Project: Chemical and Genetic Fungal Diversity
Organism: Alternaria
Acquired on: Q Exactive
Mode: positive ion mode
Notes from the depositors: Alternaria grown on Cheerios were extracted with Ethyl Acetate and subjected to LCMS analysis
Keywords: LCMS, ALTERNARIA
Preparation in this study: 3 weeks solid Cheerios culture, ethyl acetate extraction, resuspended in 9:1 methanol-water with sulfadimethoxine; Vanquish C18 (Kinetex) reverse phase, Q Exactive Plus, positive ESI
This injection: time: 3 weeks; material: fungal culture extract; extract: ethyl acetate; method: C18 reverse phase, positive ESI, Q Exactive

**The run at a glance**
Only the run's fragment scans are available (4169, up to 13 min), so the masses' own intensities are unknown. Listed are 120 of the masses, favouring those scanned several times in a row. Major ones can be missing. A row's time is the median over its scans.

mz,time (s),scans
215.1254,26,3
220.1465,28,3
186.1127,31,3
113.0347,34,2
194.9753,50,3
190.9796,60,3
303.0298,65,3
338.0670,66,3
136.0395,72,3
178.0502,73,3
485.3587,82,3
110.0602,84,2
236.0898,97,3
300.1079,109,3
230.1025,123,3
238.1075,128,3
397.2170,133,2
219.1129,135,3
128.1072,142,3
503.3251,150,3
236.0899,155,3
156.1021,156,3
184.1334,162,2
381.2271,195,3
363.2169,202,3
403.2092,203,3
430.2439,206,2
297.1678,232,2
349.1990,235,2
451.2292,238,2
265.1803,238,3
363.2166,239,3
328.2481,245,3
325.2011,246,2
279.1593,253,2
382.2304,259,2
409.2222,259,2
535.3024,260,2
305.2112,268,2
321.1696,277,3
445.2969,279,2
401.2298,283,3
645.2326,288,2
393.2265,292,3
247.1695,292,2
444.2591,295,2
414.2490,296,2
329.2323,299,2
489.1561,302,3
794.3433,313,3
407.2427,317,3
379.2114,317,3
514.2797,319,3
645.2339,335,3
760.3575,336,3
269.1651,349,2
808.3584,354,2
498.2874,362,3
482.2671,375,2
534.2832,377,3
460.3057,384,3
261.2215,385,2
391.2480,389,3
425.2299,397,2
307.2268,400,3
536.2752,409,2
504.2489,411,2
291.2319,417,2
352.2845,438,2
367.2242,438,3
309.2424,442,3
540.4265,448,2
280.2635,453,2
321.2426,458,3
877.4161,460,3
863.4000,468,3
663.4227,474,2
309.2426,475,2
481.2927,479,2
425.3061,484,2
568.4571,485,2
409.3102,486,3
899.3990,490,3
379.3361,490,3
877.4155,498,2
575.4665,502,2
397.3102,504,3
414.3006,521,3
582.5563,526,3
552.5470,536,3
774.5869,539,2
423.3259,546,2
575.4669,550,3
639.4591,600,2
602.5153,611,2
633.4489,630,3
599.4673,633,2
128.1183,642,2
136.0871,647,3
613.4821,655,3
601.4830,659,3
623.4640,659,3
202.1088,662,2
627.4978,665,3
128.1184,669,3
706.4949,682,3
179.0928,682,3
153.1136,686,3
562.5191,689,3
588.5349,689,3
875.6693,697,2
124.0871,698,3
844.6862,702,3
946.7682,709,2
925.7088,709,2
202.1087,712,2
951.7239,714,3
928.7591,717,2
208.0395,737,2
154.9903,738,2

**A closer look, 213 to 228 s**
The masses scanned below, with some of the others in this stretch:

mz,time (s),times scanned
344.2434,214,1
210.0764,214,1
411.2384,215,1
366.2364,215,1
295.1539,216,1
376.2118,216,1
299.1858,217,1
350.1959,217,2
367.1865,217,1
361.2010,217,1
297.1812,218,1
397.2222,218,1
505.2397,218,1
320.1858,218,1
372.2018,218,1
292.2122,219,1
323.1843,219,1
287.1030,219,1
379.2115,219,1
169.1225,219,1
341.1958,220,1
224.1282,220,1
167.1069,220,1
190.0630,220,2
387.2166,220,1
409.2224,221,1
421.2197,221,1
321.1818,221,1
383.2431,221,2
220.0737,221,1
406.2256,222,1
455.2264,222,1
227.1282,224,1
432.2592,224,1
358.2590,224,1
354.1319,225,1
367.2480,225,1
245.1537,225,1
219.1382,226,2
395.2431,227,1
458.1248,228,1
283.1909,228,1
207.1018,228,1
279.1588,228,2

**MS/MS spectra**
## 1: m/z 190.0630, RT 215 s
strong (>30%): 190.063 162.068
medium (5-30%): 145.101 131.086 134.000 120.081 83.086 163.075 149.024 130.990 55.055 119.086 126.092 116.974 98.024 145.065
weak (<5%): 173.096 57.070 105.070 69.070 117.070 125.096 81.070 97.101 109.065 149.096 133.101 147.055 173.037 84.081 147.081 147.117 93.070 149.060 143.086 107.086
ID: C8H13ClNO2+; most likely C8H12ClNO2 as [M+H]+. No structure assigned. This scan alone may not settle the call. Estimated probability 0.72.
Peak assignments:
- 190.063 = C8H13ClNO2+ (precursor)
- 173.037 = C8H10ClO2+ (NH3 lost)
- 162.068 = C7H13ClNO+ (CO lost)
- 134.000 = C4H5ClNO2+ (C4H8 lost)
- 130.990 = C5H4ClO2+ (C3H9N lost)
- 126.092 = C7H12NO+ (CHClO lost)
- 125.096 = C8H13O+ (ClNO lost)
- 120.081 = C8H10N+
- 116.974 = C4H2ClO2+ (C4H11N lost)
- 109.065 = C7H9O+ (CH4ClNO lost)
- 107.086 = C8H11+ (H2ClNO2 lost)
- 105.070 = C8H9+
- 98.024 = C4H4NO2+ (C4H9Cl lost)
- 97.101 = C7H13+ (CClNO2 lost)
- 93.070 = C7H9+ (CH4ClNO2 lost)
- 84.081 = C5H10N+ (C3H3ClO2 lost)
- 83.086 = C6H11+ (C2H2ClNO2 lost)
- 81.070 = C6H9+ (C2H4ClNO2 lost)
- 69.070 = C5H9+ (C3H4ClNO2 lost)
- 57.070 = C4H9+ (C4H4ClNO2 lost)
- 55.055 = C4H7+ (C4H6ClNO2 lost)

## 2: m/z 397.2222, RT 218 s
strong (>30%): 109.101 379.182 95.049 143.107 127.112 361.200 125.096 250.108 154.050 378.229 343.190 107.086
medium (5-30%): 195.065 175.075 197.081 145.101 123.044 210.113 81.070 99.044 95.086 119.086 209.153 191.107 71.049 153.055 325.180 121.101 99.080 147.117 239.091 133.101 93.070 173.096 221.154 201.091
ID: Best ion formula, uncertain: C21H33O7+. Estimated probability 0.83.
Peak assignments:
- 361.200 = C21H29O5+ (2 H2O lost)
- 343.190 = C21H27O4+ (3 H2O lost)
- 325.180 = C21H25O3+
- 239.091 = C12H15O5+ (C9H18O2 lost)
- 221.154 = C14H21O2+ (C7H12O5 lost)
- 209.153 = C13H21O2+ (C8H12O5 lost)
- 201.091 = C13H13O2+
- 197.081 = C10H13O4+
- 195.065 = C10H11O4+
- 191.107 = C12H15O2+
- 175.075 = C11H11O2+
- 173.096 = C12H13O+
- 153.055 = C8H9O3+
- 147.117 = C11H15+
- 145.101 = C11H13+
- 143.107 = C8H15O2+
- 133.101 = C10H13+
- 127.112 = C8H15O+
- 125.096 = C8H13O+
- 123.044 = C7H7O2+
- 119.086 = C9H11+
- 109.101 = C8H13+
- 107.086 = C8H11+
- 99.080 = C6H11O+
- 99.044 = C5H7O2+
- 95.086 = C7H11+
- 95.049 = C6H7O+
- 93.070 = C7H9+
- 81.070 = C6H9+
- 71.049 = C4H7O+

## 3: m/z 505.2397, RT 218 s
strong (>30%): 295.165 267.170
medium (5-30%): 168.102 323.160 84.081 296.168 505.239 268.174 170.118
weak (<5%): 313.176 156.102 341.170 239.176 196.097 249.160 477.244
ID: Candidate ion formulas, none certain: C23H41N2O6S2+, score 0.62. If right, neutral C23H40N2O6S2, [M+H]+. If C23H41N2O6S2+: peaks explained: 323.160 C16H23N2O5+, 313.176 C15H25N2O5+, 295.165 C15H23N2O4+, 267.170 C14H23N2O3+, 170.118 C9H16NO2+, 168.102 C9H14NO2+, 84.081 C5H10N+.

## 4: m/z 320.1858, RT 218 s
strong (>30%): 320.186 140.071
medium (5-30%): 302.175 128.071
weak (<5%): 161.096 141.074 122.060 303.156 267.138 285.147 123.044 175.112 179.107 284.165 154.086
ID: The ion is C18H26NO4+. Estimated probability 0.99.
Peak assignments:
- 320.186 = C18H26NO4+ (precursor)
- 302.175 = C18H24NO3+ (H2O lost)
- 161.096 = C11H13O+ (C7H13NO3 lost)
- 140.071 = C7H10NO2+ (C11H16O2 lost)
- 128.071 = C6H10NO2+ (C12H16O2 lost)

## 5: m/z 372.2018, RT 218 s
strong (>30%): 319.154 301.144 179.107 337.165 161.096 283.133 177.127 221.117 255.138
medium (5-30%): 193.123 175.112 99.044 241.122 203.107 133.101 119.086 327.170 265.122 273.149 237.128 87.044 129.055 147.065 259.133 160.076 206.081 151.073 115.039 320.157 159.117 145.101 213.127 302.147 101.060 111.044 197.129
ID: C18H30NO7+; most likely C18H26O7 as [M+NH4]+. No structure assigned. Estimated probability 0.99.
Peak assignments:
- 337.165 = C18H25O6+ (H2O + NH3 lost)
- 319.154 = C18H23O5+ (2 H2O + NH3 lost)
- 301.144 = C18H21O4+
- 283.133 = C18H19O3+
- 273.149 = C17H21O3+
- 259.133 = C16H19O3+
- 255.138 = C17H19O2+
- 241.122 = C16H17O2+
- 237.128 = C17H17O+
- 221.117 = C13H17O3+ (C5H13NO4 lost)
- 213.127 = C15H17O+
- 203.107 = C13H15O2+
- 193.123 = C12H17O2+ (C6H13NO5 lost)
- 179.107 = C11H15O2+ (C7H15NO5 lost)
- 177.127 = C12H17O+ (C6H13NO6 lost)
- 175.112 = C12H15O+ (C6H15NO6 lost)
- 161.096 = C11H13O+
- 160.076 = C10H10NO+
- 159.117 = C12H15+
- 147.065 = C6H11O4+
- 145.101 = C11H13+
- 133.101 = C10H13+
- 129.055 = C6H9O3+
- 119.086 = C9H11+
- 115.039 = C5H7O3+
- 111.044 = C6H7O2+
- 101.060 = C5H9O2+
- 99.044 = C5H7O2+
- 87.044 = C4H7O2+

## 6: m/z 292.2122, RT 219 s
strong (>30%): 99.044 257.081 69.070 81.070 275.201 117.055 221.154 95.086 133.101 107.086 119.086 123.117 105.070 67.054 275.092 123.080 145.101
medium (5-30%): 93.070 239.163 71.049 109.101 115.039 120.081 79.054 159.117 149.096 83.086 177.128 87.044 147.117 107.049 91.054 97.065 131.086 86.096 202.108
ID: The ion is C14H30NO5+. This scan alone may not settle the call. Estimated probability 0.91.
Peak assignments:
- 221.154 = C14H21O2+
- 177.128 = C12H17O+
- 159.117 = C12H15+
- 149.096 = C10H13O+
- 147.117 = C11H15+
- 145.101 = C11H13+
- 133.101 = C10H13+
- 131.086 = C10H11+
- 123.117 = C9H15+
- 123.080 = C8H11O+
- 119.086 = C9H11+
- 117.055 = C5H9O3+ (C9H21NO2 lost)
- 115.039 = C5H7O3+
- 109.101 = C8H13+
- 107.086 = C8H11+
- 107.049 = C7H7O+
- 105.070 = C8H9+
- 99.044 = C5H7O2+
- 97.065 = C6H9O+
- 95.086 = C7H11+
- 93.070 = C7H9+
- 91.054 = C7H7+
- 87.044 = C4H7O2+
- 83.086 = C6H11+
- 81.070 = C6H9+
- 79.054 = C6H7+
- 71.049 = C4H7O+
- 69.070 = C5H9+
- 67.054 = C5H7+

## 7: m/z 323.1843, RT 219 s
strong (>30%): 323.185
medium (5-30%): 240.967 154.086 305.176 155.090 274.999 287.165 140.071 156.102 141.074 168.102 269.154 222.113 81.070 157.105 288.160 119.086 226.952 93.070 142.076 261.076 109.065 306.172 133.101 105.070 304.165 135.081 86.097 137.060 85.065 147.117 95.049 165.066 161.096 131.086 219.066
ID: Small ions: 156.102 C8H14NO2+, 147.117 C11H15+, 137.060 C8H9O2+, 135.081 C9H11O+, 133.101 C10H13+, 131.086 C10H11+, 119.086 C9H11+, 109.065 C7H9O+, 105.070 C8H9+, 95.049 C6H7O+, 93.070 C7H9+, 86.097 C5H12N+, 85.065 C5H9O+, 81.070 C6H9+. Possible markers: 86.097 (leucine or isoleucine immonium).

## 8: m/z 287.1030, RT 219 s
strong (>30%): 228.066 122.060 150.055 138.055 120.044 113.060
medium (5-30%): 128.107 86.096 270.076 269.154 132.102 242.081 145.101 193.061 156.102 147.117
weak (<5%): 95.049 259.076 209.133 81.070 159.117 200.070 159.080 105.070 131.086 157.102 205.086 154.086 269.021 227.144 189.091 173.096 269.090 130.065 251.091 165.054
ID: The ion is C15H15N2O4+. Estimated probability 0.99.
Peak assignments:
- 270.076 = C15H12NO4+ (NH3 lost)
- 242.081 = C14H12NO3+ (CH3NO lost)
- 228.066 = C13H10NO3+ (C2H5NO lost)
- 193.061 = C9H9N2O3+ (C6H6O lost)
- 159.117 = C12H15+ (C3N2O4 lost)
- 150.055 = C8H8NO2+ (C7H7NO2 lost)
- 145.101 = C11H13+ (C4H2N2O4 lost)
- 138.055 = C7H8NO2+ (C8H7NO2 lost)
- 122.060 = C7H8NO+ (C8H7NO3 lost)
- 120.044 = C7H6NO+ (C8H9NO3 lost)
- 113.060 = C6H9O2+ (C9H6N2O2 lost)
- 95.049 = C6H7O+ (C9H8N2O3 lost)
- 81.070 = C6H9+

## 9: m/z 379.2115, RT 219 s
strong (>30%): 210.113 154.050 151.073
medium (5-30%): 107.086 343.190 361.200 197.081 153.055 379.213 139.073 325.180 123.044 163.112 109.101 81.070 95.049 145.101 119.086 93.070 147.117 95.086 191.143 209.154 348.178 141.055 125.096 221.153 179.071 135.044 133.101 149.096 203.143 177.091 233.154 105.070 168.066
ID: C21H31O6+; most likely C21H30O6 as [M+H]+. No structure assigned. Estimated probability 0.77.
Peak assignments:
- 379.213 = C21H31O6+ (precursor)
- 361.200 = C21H29O5+ (H2O lost)
- 343.190 = C21H27O4+ (2 H2O lost)
- 325.180 = C21H25O3+ (3 H2O lost)
- 233.154 = C15H21O2+ (C6H10O4 lost)
- 221.153 = C14H21O2+ (C7H10O4 lost)
- 209.154 = C13H21O2+ (C8H10O4 lost)
- 203.143 = C14H19O+ (C7H12O5 lost)
- 197.081 = C10H13O4+ (C11H18O2 lost)
- 191.143 = C13H19O+ (C8H12O5 lost)
- 179.071 = C10H11O3+
- 177.091 = C11H13O2+
- 163.112 = C11H15O+
- 153.055 = C8H9O3+
- 149.096 = C10H13O+
- 147.117 = C11H15+
- 145.101 = C11H13+
- 141.055 = C7H9O3+
- 135.044 = C8H7O2+
- 133.101 = C10H13+
- 125.096 = C8H13O+
- 123.044 = C7H7O2+
- 119.086 = C9H11+
- 109.101 = C8H13+
- 107.086 = C8H11+
- 105.070 = C8H9+
- 95.086 = C7H11+
- 95.049 = C6H7O+
- 93.070 = C7H9+
- 81.070 = C6H9+

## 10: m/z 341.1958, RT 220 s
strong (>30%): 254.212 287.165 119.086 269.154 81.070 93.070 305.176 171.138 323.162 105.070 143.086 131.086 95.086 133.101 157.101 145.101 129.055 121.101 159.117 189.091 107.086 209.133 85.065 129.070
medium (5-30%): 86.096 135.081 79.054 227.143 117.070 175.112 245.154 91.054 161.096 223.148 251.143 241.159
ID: Precursor loses 2 H2O to 305.176, 3 H2O to 287.165. Small ions: 171.138 C10H19O2+, 159.117 C12H15+, 145.101 C11H13+, 135.081 C9H11O+, 133.101 C10H13+, 131.086 C10H11+, 129.070 C10H9+, 129.055 C6H9O3+, 119.086 C9H11+, 117.070 C9H9+, 107.086 C8H11+, 105.070 C8H9+, 95.086 C7H11+, 93.070 C7H9+, 91.054 C7H7+, 86.096 C5H12N+, 85.065 C5H9O+, 81.070 C6H9+, 79.054 C6H7+. Possible markers: 91.054 (benzyl or tropylium), 86.096 (leucine or isoleucine immonium).

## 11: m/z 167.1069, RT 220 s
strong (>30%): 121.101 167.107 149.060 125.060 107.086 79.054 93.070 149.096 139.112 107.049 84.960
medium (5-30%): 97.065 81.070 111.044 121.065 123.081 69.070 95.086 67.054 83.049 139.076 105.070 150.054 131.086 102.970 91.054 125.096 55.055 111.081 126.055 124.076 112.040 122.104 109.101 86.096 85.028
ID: The ion is C10H15O2+. May be an in-source fragment. Estimated probability 1.00.
Peak assignments:
- 167.107 = C10H15O2+ (precursor)
- 149.096 = C10H13O+ (H2O lost)
- 139.112 = C9H15O+ (CO lost)
- 139.076 = C8H11O2+ (C2H4 lost)
- 131.086 = C10H11+ (2 H2O lost)
- 125.096 = C8H13O+ (C2H2O lost)
- 125.060 = C7H9O2+ (C3H6 lost)
- 123.081 = C8H11O+ (C2H4O lost)
- 121.065 = C8H9O+ (C2H6O lost)
- 111.081 = C7H11O+ (C3H4O lost)
- 111.044 = C6H7O2+ (C4H8 lost)
- 109.101 = C8H13+ (C2H2O2 lost)
- 107.086 = C8H11+ (C2H4O2 lost)
- 107.049 = C7H7O+ (C3H8O lost)
- 105.070 = C8H9+ (C2H6O2 lost)
- 97.065 = C6H9O+ (C4H6O lost)
- 95.086 = C7H11+ (C3H4O2 lost)
- 93.070 = C7H9+ (C3H6O2 lost)
- 91.054 = C7H7+ (C3H8O2 lost)
- 85.028 = C4H5O2+ (C6H10 lost)
- 83.049 = C5H7O+ (C5H8O lost)
- 81.070 = C6H9+ (C4H6O2 lost)
- 79.054 = C6H7+ (C4H8O2 lost)
- 69.070 = C5H9+ (C5H6O2 lost)
- 67.054 = C5H7+ (C5H8O2 lost)
- 55.055 = C4H7+ (C6H8O2 lost)

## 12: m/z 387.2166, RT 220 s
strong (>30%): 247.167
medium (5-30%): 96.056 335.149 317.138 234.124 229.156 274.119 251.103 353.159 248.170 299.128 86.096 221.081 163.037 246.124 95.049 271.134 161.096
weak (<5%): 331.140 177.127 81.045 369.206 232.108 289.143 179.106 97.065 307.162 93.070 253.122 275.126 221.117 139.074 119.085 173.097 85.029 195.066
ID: Small ions: 96.056 C4H6N3+, 95.049 C6H7O+, 86.096 C5H12N+.

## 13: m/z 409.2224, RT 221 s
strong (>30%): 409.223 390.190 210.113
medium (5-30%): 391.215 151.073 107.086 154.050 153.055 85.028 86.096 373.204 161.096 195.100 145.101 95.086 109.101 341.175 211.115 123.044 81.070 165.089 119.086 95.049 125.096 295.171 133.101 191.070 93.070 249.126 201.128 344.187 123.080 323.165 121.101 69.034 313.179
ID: Likely metal adduct ion. Estimated probability 0.65.

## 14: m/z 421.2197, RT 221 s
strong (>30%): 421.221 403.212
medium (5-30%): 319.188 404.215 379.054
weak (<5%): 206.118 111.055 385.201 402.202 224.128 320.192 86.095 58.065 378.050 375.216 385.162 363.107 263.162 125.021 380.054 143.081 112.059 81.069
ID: C21H34NaO7+; most likely C21H34O7 as [M+Na]+. No structure assigned.

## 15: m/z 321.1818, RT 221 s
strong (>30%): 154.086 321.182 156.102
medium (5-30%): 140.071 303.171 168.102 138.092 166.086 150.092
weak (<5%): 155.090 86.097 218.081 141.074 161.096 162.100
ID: Precursor loses H2O to 303.171. Candidate ion formulas, none certain: C17H25N2O4+, score 0.79. If right, neutral C17H24N2O4, [M+H]+. If C17H25N2O4+: assigned ions: 303.171 C17H23N2O3+, 168.102 C9H14NO2+, 166.086 C9H12NO2+, 156.102 C8H14NO2+, 154.086 C8H12NO2+, 150.092 C9H12NO+, 140.071 C7H10NO2+, 138.092 C8H12NO+.

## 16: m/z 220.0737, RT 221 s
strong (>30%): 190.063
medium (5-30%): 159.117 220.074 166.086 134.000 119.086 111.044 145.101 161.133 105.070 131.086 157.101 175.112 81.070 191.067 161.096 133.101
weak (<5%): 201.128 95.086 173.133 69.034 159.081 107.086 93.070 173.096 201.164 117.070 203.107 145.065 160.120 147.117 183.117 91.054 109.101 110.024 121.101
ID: Precursor loses CH2O to 190.063. Small ions: 111.044 C6H7O2+, 105.070 C8H9+, 81.070 C6H9+. Candidate ion formulas, none certain: C8H15NO4P+, score 0.17.

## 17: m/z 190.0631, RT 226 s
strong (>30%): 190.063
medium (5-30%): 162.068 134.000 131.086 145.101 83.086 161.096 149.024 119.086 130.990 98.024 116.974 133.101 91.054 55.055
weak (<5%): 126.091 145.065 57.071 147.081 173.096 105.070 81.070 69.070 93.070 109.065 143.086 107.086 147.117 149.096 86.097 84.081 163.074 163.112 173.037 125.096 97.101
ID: C8H13ClNO2+; most likely C8H12ClNO2 as [M+H]+. No structure assigned. This scan alone may not settle the call. Estimated probability 0.72.
Peak assignments:
- 190.063 = C8H13ClNO2+ (precursor)
- 173.037 = C8H10ClO2+ (NH3 lost)
- 162.068 = C7H13ClNO+ (CO lost)
- 134.000 = C4H5ClNO2+ (C4H8 lost)
- 130.990 = C5H4ClO2+ (C3H9N lost)
- 126.091 = C7H12NO+ (CHClO lost)
- 125.096 = C8H13O+ (ClNO lost)
- 116.974 = C4H2ClO2+ (C4H11N lost)
- 109.065 = C7H9O+ (CH4ClNO lost)
- 107.086 = C8H11+ (H2ClNO2 lost)
- 105.070 = C8H9+
- 98.024 = C4H4NO2+ (C4H9Cl lost)
- 97.101 = C7H13+ (CClNO2 lost)
- 93.070 = C7H9+ (CH4ClNO2 lost)
- 91.054 = C7H7+
- 86.097 = C5H12N+ (C3HClO2 lost)
- 84.081 = C5H10N+ (C3H3ClO2 lost)
- 83.086 = C6H11+ (C2H2ClNO2 lost)
- 81.070 = C6H9+ (C2H4ClNO2 lost)
- 69.070 = C5H9+ (C3H4ClNO2 lost)
- 57.071 = C4H9+ (C4H4ClNO2 lost)
- 55.055 = C4H7+ (C4H6ClNO2 lost)

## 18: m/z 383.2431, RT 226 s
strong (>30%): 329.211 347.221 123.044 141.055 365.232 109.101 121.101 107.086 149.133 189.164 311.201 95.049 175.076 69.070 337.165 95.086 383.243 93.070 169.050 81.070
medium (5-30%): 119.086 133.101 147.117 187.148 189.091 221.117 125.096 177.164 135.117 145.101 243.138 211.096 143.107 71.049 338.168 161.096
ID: The ion is C21H35O6+. Estimated probability 1.00. Class: Prenol lipids.
Peak assignments:
- 383.243 = C21H35O6+ (precursor)
- 365.232 = C21H33O5+ (H2O lost)
- 347.221 = C21H31O4+ (2 H2O lost)
- 329.211 = C21H29O3+ (3 H2O lost)
- 311.201 = C21H27O2+
- 221.117 = C13H17O3+ (C8H18O3 lost)
- 211.096 = C11H15O4+ (C10H20O2 lost)
- 189.164 = C14H21+ (C7H14O6 lost)
- 189.091 = C12H13O2+
- 187.148 = C14H19+ (C7H16O6 lost)
- 177.164 = C13H21+
- 175.076 = C11H11O2+
- 169.050 = C8H9O4+
- 161.096 = C11H13O+
- 149.133 = C11H17+
- 147.117 = C11H15+
- 145.101 = C11H13+
- 143.107 = C8H15O2+
- 141.055 = C7H9O3+
- 135.117 = C10H15+
- 133.101 = C10H13+
- 125.096 = C8H13O+
- 123.044 = C7H7O2+
- 119.086 = C9H11+
- 109.101 = C8H13+
- 107.086 = C8H11+
- 95.086 = C7H11+
- 95.049 = C6H7O+
- 93.070 = C7H9+
- 81.070 = C6H9+
- 71.049 = C4H7O+
- 69.070 = C5H9+

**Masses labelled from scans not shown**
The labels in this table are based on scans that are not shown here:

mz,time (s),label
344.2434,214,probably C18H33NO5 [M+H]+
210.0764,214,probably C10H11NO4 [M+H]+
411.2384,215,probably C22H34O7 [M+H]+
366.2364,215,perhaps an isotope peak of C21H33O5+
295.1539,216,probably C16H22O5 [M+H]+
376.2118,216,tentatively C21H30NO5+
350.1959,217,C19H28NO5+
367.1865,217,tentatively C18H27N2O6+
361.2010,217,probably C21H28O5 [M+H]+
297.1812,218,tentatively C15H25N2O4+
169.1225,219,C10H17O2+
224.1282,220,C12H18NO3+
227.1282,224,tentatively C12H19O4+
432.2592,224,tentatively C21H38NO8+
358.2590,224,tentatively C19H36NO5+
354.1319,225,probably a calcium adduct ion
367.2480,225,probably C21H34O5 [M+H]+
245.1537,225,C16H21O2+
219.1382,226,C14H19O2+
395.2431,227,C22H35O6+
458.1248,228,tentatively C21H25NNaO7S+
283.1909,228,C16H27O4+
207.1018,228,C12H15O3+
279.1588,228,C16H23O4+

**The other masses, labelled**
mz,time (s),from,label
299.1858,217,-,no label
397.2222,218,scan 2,tentatively C21H33O7+
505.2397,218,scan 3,no label
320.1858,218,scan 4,C18H26NO4+
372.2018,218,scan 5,probably C18H26O7 [M+NH4]+
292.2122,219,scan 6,probably C14H30NO5+
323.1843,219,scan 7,no label
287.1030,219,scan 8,C15H15N2O4+
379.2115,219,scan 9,probably C21H30O6 [M+H]+
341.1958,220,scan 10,no label
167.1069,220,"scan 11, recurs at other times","C10H15O2+ (perhaps background, or a peak's tail)"
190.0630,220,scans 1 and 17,probably C8H12ClNO2 [M+H]+
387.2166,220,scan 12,no label
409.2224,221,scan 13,probably a metal adduct ion
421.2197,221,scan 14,probably C21H34O7 [M+Na]+
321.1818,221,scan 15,no label
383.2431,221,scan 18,C21H35O6+
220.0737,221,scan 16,no label
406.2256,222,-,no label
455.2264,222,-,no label